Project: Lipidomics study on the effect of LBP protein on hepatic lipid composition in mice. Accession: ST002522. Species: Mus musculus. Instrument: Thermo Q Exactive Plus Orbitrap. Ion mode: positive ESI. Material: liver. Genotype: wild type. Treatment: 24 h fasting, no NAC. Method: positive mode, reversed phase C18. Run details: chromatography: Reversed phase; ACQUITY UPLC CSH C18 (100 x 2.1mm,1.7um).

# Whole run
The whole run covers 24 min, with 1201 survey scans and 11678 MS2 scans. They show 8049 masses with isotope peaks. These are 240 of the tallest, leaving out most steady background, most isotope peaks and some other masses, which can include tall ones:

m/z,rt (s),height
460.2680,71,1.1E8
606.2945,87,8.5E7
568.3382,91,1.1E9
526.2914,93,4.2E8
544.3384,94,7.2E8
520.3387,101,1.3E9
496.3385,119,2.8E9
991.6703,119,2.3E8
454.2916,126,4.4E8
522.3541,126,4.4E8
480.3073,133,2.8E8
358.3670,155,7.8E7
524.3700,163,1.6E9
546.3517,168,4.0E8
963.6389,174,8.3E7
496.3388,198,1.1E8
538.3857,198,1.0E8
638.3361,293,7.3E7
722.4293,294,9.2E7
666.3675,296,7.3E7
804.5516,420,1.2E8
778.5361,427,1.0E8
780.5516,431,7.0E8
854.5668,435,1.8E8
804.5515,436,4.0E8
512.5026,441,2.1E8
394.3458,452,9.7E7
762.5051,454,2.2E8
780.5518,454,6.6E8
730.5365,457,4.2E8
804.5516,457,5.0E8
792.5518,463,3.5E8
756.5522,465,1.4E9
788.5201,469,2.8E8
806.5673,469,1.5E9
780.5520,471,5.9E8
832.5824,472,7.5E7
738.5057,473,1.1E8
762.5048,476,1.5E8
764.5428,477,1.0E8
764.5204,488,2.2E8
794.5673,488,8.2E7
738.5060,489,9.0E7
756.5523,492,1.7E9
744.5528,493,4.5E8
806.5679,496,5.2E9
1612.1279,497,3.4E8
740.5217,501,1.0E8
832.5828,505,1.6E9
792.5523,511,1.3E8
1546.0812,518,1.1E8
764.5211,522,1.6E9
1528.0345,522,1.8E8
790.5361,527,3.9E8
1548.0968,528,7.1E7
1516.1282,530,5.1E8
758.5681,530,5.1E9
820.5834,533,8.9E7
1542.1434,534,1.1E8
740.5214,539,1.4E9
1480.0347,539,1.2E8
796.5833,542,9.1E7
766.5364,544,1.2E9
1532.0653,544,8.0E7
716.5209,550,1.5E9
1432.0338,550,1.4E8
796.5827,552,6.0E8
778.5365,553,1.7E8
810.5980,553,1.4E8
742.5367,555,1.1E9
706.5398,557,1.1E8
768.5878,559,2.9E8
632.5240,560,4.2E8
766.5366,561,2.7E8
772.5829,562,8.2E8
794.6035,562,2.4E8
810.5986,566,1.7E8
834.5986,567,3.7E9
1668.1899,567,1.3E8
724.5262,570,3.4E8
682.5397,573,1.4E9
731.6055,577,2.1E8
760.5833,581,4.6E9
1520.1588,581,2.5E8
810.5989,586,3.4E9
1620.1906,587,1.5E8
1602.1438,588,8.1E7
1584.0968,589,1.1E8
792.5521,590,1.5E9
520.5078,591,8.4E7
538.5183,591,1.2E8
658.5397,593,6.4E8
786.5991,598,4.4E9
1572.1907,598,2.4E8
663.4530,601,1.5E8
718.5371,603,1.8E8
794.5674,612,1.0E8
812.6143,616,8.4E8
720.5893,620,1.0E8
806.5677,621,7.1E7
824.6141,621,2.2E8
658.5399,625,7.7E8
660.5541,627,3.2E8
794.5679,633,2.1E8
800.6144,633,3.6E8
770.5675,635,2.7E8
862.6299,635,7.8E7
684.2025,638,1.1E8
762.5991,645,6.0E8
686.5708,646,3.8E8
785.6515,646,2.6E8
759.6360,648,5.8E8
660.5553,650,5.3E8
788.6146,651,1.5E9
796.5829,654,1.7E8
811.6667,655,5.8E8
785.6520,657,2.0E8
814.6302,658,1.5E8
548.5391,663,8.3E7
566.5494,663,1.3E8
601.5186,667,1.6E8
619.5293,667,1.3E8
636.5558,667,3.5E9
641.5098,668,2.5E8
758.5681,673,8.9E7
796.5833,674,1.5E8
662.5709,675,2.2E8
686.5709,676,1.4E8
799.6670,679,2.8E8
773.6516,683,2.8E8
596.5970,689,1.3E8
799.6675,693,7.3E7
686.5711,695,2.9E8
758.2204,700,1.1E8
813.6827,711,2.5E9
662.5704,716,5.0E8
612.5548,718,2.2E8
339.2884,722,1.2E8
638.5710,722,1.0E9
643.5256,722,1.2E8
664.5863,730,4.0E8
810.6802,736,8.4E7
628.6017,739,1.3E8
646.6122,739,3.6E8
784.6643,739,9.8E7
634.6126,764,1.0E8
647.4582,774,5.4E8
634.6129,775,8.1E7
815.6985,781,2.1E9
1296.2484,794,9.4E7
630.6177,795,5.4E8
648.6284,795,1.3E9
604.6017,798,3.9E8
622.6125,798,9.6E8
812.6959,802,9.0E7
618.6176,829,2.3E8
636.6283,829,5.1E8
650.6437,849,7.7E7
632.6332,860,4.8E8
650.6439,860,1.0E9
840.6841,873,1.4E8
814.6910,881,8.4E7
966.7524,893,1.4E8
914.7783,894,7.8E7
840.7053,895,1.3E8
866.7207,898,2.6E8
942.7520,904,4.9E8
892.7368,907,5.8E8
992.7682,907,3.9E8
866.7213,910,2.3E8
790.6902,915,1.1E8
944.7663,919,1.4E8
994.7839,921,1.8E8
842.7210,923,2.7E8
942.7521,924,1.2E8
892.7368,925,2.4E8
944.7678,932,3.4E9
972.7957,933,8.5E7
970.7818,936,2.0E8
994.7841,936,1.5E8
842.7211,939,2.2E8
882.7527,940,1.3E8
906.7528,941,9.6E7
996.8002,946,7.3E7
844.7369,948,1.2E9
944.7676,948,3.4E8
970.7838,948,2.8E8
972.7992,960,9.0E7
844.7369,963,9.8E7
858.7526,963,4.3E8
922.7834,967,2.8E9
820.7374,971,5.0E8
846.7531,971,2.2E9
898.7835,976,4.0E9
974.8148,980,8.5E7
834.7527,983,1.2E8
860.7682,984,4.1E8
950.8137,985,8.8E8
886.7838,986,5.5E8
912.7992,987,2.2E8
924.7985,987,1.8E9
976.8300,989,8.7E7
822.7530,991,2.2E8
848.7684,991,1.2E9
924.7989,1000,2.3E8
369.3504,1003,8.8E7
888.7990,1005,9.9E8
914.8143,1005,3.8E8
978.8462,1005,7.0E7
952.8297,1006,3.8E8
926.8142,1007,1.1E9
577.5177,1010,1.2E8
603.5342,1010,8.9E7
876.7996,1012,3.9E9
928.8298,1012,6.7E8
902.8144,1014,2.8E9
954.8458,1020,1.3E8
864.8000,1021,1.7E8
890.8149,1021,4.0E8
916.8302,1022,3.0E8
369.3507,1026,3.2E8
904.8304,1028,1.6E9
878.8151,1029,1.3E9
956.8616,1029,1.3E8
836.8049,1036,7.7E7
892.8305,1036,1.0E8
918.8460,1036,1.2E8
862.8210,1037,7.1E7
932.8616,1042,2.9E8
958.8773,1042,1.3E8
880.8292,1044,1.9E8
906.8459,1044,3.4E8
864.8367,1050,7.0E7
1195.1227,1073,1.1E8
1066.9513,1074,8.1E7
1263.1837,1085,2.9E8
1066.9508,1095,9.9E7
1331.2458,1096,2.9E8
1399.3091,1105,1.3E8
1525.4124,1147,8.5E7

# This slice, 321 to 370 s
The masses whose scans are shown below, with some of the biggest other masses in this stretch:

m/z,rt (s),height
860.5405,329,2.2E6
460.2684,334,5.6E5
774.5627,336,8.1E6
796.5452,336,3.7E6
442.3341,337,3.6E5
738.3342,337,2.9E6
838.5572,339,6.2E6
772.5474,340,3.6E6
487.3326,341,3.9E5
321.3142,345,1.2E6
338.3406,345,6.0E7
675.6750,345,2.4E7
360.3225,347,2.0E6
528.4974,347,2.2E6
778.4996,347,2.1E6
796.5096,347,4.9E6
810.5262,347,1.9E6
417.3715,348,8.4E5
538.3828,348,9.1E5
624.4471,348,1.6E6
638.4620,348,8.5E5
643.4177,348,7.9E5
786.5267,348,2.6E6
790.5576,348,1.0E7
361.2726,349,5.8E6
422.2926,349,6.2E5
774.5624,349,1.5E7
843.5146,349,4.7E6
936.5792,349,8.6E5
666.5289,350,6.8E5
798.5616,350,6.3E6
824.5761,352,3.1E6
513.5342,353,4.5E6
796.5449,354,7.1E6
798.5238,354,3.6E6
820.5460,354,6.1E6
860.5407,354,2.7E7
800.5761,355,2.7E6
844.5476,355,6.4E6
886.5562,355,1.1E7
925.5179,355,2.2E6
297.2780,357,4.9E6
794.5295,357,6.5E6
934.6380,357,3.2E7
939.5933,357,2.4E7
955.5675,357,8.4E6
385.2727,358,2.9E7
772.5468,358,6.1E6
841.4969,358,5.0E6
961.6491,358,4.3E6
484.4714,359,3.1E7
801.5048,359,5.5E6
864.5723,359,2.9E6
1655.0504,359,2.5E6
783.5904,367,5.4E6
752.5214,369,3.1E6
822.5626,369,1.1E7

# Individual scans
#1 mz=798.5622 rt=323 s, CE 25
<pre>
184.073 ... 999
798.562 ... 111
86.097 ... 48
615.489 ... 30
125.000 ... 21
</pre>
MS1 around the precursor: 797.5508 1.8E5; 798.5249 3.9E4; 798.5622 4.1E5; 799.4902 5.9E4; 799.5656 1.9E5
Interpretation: [M+H]+ of PC 36:4;O, C44H80NO9P.
Annotated peaks: 798.562 precursor; 184.073 C5H15NO4P+; 86.097 C5H12N+

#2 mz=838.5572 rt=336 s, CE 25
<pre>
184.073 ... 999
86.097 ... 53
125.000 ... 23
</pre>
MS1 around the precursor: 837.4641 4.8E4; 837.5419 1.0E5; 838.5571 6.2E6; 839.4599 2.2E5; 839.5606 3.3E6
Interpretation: Ion formula C46H81NO10P+; adduct and structure open. Class: Glycerophospholipids.
Annotated peaks: 184.073 C5H15NO4P+; 86.097 C5H12N+

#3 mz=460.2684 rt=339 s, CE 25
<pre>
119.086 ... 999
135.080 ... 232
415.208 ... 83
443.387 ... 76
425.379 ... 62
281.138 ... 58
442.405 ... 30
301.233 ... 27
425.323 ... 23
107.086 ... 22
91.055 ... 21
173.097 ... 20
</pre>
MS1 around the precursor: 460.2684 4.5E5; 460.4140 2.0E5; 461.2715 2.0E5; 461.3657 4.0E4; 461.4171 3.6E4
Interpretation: Tentative formulas, best first: C26H38NO6+ 0.73. Assuming C26H38NO6+: peaks explained: 281.138 C15H21O5+, 135.080 C9H11O+, 119.086 C9H11+. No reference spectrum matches.

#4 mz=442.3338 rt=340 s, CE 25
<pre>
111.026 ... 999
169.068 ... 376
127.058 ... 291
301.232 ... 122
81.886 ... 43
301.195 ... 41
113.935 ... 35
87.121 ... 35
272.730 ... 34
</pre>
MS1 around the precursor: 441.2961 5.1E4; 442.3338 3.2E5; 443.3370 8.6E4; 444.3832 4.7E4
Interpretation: Tentative formulas, best first: C25H48NO3S+ 0.71. If right, neutral C25H47NO3S, [M+H]+. Assuming C25H48NO3S+: fragment formulas: 169.068 C9H13OS+, 127.058 C7H11S+, 111.026 C6H7S+. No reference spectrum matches.

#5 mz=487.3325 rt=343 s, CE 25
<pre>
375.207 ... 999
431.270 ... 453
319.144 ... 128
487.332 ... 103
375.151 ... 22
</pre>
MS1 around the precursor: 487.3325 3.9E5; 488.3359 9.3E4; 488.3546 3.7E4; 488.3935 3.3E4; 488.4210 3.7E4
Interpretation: C30H48O3P+; most likely C30H47O3P as [M+H]+. No structure assigned. Class: Benzene and substituted derivatives.
Annotated peaks: 487.332 precursor; 431.270 C26H40O3P+ loss of C4H8; 375.207 C22H32O3P+
Possible structures for C30H47O3P [M+H]+ (probability): CCP(=O)(Oc1ccc(C(C)(C)C)cc1C(C)(C)C)Oc1ccc(C(C)(C)C)cc1C(C)(C)C (in silico), p=8%; bis(2,4-ditert-butyl-6-methylphenyl) hydrogen phosphite, Cc1cc(C(C)(C)C)cc(C(C)(C)C)c1OP(O)Oc1c(C)cc(C(C)(C)C)cc1C(C)(C)C, p=6%; bis(2,4-ditert-butylphenyl) ethyl phosphite, CCOP(Oc1ccc(C(C)(C)C)cc1C(C)(C)C)Oc1ccc(C(C)(C)C)cc1C(C)(C)C, p=4%; bis(2,6-ditert-butyl-4-methylphenyl) hydrogen phosphite, Cc1cc(C(C)(C)C)c(OP(O)Oc2c(C(C)(C)C)cc(C)cc2C(C)(C)C)c(C(C)(C)C)c1, p=4%; other, p=78%

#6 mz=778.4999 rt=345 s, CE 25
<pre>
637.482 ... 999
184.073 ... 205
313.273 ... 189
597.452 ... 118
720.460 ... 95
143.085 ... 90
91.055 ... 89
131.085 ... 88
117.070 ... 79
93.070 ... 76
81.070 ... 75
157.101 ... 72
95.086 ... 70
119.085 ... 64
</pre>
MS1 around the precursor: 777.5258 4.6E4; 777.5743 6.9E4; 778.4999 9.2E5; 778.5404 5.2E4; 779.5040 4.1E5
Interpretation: Ion formula C43H73NO9P+; adduct and structure open.

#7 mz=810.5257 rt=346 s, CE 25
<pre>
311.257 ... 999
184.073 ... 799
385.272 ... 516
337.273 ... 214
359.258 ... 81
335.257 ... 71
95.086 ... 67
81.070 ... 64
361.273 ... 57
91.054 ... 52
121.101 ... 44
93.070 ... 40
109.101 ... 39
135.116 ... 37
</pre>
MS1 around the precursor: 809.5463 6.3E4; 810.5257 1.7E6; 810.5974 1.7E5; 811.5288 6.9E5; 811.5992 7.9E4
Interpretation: Ion formula C44H77NO10P+; adduct and structure open.
Annotated peaks: 385.272 C18H42O6P+; 361.273 C23H37O3+; 359.258 C23H35O3+; 337.273 C21H37O3+; 335.257 C21H35O3+; 184.073 C5H15NO4P+; 121.101 C9H13+; 95.086 C7H11+; 91.054 C7H7+; 81.070 C6H9+

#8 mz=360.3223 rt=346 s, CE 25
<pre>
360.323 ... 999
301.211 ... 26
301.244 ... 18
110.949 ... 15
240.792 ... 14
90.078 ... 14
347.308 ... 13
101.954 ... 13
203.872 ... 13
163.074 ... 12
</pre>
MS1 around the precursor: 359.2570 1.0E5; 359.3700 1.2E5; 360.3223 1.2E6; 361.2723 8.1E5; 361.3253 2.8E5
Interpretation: Ion formula C22H43NNaO+; adduct and structure open. Another ion of the same compound would help confirm this.

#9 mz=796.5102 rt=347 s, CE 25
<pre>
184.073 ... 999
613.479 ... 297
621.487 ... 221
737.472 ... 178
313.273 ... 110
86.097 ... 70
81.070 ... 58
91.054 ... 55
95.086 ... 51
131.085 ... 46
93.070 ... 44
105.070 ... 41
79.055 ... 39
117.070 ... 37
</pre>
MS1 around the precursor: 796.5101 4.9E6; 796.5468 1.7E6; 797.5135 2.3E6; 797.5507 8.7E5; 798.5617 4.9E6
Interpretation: Best ion formula, uncertain: C43H75NO10P+.
Annotated peaks: 313.273 C19H37O3+; 184.073 C5H15NO4P+; 131.085 C10H11+; 105.070 C8H9+; 95.086 C7H11+; 93.070 C7H9+; 91.054 C7H7+; 86.097 C5H12N+; 81.070 C6H9+

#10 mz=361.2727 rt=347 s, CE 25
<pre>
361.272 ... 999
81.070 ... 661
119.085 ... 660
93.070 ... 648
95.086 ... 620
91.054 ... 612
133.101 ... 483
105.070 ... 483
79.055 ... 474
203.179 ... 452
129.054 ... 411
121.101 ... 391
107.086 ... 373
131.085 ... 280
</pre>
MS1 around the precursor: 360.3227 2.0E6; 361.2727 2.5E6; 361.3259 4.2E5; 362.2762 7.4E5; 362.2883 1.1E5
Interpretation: *OCC1CO1 with * = one 20:4 acyl chain, C23H36O3, [M+H]+ (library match). The chain is known only by its carbons and double bonds.
Annotated peaks: 361.272 precursor; 203.179 C15H23+; 133.101 C10H13+; 131.085 C10H11+; 129.054 C6H9O3+; 121.101 C9H13+; 119.085 C9H11+; 107.086 C8H11+; 105.070 C8H9+; 95.086 C7H11+; 93.070 C7H9+; 91.054 C7H7+; 81.070 C6H9+; 79.055 C6H7+

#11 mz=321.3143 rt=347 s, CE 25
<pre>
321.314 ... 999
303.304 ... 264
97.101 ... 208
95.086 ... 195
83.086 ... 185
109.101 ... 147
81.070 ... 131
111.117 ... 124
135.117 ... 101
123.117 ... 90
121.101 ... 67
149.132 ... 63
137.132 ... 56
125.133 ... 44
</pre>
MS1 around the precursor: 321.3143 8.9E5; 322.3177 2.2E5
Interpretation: Ion formula C22H41O+; adduct and structure open.
Annotated peaks: 321.314 precursor; 149.132 C11H17+; 137.132 C10H17+; 135.117 C10H15+; 125.133 C9H17+; 123.117 C9H15+; 121.101 C9H13+; 111.117 C8H15+; 109.101 C8H13+; 97.101 C7H13+; 95.086 C7H11+; 83.086 C6H11+; 81.070 C6H9+

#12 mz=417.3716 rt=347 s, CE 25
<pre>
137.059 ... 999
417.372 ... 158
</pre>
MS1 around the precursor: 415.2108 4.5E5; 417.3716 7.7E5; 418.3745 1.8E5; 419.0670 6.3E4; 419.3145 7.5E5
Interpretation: Ion formula C28H49O2+; adduct and structure open.
Annotated peaks: 417.372 precursor; 137.059 C8H9O2+
Possible structures for C28H48O2 [M+H]+ (probability): Beta-tocopherol, Cc1cc(O)c(C)c2c1OC(C)(CCCC(C)CCCC(C)CCCC(C)C)CC2, p=11%; other, p=89%

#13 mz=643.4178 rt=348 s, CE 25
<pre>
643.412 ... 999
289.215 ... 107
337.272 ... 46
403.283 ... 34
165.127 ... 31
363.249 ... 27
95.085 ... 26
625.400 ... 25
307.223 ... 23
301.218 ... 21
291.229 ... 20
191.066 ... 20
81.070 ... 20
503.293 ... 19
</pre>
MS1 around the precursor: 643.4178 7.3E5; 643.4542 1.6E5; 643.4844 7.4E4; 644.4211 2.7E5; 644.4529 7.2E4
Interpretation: Fragments with one fitting formula: 95.085 C7H11+, 81.070 C6H9+. No confident formula. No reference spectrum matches.

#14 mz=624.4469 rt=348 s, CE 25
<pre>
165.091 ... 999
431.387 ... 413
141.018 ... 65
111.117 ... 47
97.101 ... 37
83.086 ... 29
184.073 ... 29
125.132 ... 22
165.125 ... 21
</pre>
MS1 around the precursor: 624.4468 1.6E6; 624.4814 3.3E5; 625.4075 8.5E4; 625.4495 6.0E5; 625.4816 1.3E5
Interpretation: C35H62NO8+; most likely C35H58O8 as [M+NH4]+. No structure assigned.
Annotated peaks: 431.387 C29H51O2+; 165.091 C10H13O2+; 141.018 C6H5O4+; 111.117 C8H15+
Possible structures for C35H58O8 [M+NH4]+ (probability): Cc1c(C)c2c(c(C)c1OC1OC(C(=O)O)C(O)C(O)C1O)CCC(C)(CCCC(C)CCCC(C)CCCC(C)C)O2 (in silico), p=21%; other, p=79%

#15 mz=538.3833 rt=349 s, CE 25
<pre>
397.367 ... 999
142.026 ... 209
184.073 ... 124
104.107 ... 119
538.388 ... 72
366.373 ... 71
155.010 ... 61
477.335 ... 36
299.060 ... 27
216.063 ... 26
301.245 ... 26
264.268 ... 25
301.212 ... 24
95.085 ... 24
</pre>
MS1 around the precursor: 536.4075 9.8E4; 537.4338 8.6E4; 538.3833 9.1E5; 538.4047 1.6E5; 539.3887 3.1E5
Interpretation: Ion formula C27H57NO7P+; adduct and structure open.
Annotated peaks: 538.388 precursor; 397.367 C25H49O3+; 366.373 C24H48NO+; 184.073 C5H15NO4P+; 142.026 C2H9NO4P+; 104.107 C5H14NO+

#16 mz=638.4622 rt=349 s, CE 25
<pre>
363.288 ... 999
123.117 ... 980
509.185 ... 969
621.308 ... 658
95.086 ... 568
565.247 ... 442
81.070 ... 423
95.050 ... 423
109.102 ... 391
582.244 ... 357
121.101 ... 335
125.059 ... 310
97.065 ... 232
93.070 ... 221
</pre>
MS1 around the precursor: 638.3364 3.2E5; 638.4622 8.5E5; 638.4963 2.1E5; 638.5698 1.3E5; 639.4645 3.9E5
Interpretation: Fragments with one fitting formula: 123.117 C9H15+, 121.101 C9H13+, 109.102 C8H13+, 97.065 C6H9O+, 95.086 C7H11+, 95.050 C6H7O+, 93.070 C7H9+, 81.070 C6H9+. No confident formula. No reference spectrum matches.

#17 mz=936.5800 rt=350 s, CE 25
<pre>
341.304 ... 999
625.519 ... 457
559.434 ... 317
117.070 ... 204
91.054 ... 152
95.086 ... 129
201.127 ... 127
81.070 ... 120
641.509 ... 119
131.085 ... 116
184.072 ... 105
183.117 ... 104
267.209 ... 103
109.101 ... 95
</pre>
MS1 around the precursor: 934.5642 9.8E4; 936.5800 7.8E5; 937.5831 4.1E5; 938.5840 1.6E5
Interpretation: Best ion formula, uncertain: C47H87NO15P+.

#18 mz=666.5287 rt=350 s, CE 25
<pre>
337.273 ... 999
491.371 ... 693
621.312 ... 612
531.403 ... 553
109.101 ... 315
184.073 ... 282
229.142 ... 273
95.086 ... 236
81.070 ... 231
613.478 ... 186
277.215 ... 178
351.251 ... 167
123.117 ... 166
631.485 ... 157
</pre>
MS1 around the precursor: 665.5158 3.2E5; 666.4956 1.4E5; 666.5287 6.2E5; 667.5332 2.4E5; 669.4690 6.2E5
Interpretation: Best ion formula, uncertain: C39H72NO7+.

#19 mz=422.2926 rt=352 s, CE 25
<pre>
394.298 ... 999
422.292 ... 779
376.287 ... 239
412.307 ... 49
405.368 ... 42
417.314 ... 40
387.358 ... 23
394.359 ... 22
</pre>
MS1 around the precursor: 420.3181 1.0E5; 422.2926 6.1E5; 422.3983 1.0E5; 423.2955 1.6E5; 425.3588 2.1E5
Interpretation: Neutral losses: CO to 394.298. Tentative formulas, best first: C23H41N3O2P+ 0.36; C21H44NO5S+ 0.33. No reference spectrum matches.

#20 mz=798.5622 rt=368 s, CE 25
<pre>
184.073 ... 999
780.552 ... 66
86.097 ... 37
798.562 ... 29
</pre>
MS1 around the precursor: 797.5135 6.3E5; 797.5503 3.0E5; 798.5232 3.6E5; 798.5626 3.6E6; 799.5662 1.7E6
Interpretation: [M+H]+ of PC 36:4;O, C44H80NO9P.
Annotated peaks: 798.562 precursor; 780.552 C44H79NO8P+ loss of H2O; 184.073 C5H15NO4P+

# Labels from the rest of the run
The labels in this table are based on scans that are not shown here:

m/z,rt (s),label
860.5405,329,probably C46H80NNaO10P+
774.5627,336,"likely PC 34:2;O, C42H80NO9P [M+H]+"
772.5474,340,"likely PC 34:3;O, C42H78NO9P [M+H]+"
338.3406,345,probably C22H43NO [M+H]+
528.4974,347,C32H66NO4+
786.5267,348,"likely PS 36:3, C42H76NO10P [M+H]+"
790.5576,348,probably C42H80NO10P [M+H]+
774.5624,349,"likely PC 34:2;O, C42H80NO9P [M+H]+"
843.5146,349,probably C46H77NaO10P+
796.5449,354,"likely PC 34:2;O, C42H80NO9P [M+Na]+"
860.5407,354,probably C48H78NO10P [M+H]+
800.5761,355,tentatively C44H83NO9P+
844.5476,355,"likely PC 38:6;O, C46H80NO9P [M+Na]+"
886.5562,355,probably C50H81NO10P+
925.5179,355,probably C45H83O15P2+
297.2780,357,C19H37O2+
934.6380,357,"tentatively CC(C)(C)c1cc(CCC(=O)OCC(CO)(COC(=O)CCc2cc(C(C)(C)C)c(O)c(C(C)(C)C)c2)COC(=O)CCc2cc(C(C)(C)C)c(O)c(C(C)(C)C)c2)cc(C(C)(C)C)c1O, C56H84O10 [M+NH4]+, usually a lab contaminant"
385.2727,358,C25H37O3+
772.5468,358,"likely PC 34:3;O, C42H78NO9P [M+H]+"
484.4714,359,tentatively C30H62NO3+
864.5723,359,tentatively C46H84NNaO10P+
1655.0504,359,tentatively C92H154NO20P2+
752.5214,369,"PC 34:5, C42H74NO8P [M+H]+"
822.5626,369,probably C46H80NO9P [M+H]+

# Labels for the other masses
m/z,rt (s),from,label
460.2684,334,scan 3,not assigned
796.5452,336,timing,probably [M+Na]+ of the molecule that gives 774.5627 (likely PC 34:2;O)
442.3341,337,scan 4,not assigned
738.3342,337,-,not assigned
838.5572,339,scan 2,C46H81NO10P+
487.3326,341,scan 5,probably C30H47O3P [M+H]+
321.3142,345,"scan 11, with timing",probably [M+H-NH3]+ of the molecule that gives 338.3406 (C22H43NO)
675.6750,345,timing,probably [2M+H]+ of the molecule that gives 338.3406 (C22H43NO)
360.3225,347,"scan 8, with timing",probably [M+Na]+ of the molecule that gives 338.3406 (C22H43NO)
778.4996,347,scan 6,probably C43H73NO9P+
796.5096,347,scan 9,tentatively C43H75NO10P+
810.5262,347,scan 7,C44H77NO10P+
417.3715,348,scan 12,C28H49O2+
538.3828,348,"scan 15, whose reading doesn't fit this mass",not assigned
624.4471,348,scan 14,probably C35H58O8 [M+NH4]+
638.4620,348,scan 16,not assigned
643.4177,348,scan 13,not assigned
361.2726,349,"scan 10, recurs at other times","probably C23H36O3 [M+H]+, usually a lab contaminant (perhaps background, or a peak's tail)"
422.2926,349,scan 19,not assigned
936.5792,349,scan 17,tentatively C47H87NO15P+
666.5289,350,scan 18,tentatively C39H72NO7+
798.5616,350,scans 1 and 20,"PC 36:4;O, C44H80NO9P [M+H]+"
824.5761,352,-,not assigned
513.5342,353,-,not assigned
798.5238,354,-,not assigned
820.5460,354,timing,probably [M+Na]+ of the molecule that gives 798.5616 (PC 36:4;O)
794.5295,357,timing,probably [M+Na]+ of the molecule that gives 772.5468 (likely PC 34:3;O)
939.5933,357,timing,"probably [M+Na]+ of the molecule that gives 934.6380 (C56H84O10), usually a lab contaminant"
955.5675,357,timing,"probably [M+K]+ of the molecule that gives 934.6380 (C56H84O10), usually a lab contaminant"
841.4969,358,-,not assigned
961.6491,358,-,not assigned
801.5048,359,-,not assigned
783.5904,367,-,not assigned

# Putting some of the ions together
- At 336 s, 2 masses probably come from one molecule, likely PC 34:2;O (C42H80NO9P): 774.5627 [M+H]+ and 796.5452 [M+Na]+.
- At 345 s, 4 masses probably come from one molecule, C22H43NO: 338.3406 [M+H]+, 360.3225 [M+Na]+, 675.6750 [2M+H]+ and 321.3142 [M+H-NH3]+.
- At 350 s, 2 masses probably come from one molecule, PC 36:4;O (C44H80NO9P): 798.5616 [M+H]+ and 820.5460 [M+Na]+.
- At 357 s, 3 masses probably come from one molecule, tentatively CC(C)(C)c1cc(CCC(=O)OCC(CO)(COC(=O)CCc2cc(C(C)(C)C)c(O)c(C(C)(C)C)c2)COC(=O)CCc2cc(C(C)(C)C)c(O)c(C(C)(C)C)c2)cc(C(C)(C)C)c1O (C56H84O10), usually a lab contaminant: 934.6380 [M+NH4]+, 939.5933 [M+Na]+ and 955.5675 [M+K]+.
- At 358 s, 2 masses probably come from one molecule, likely PC 34:3;O (C42H78NO9P): 772.5468 [M+H]+ and 794.5295 [M+Na]+.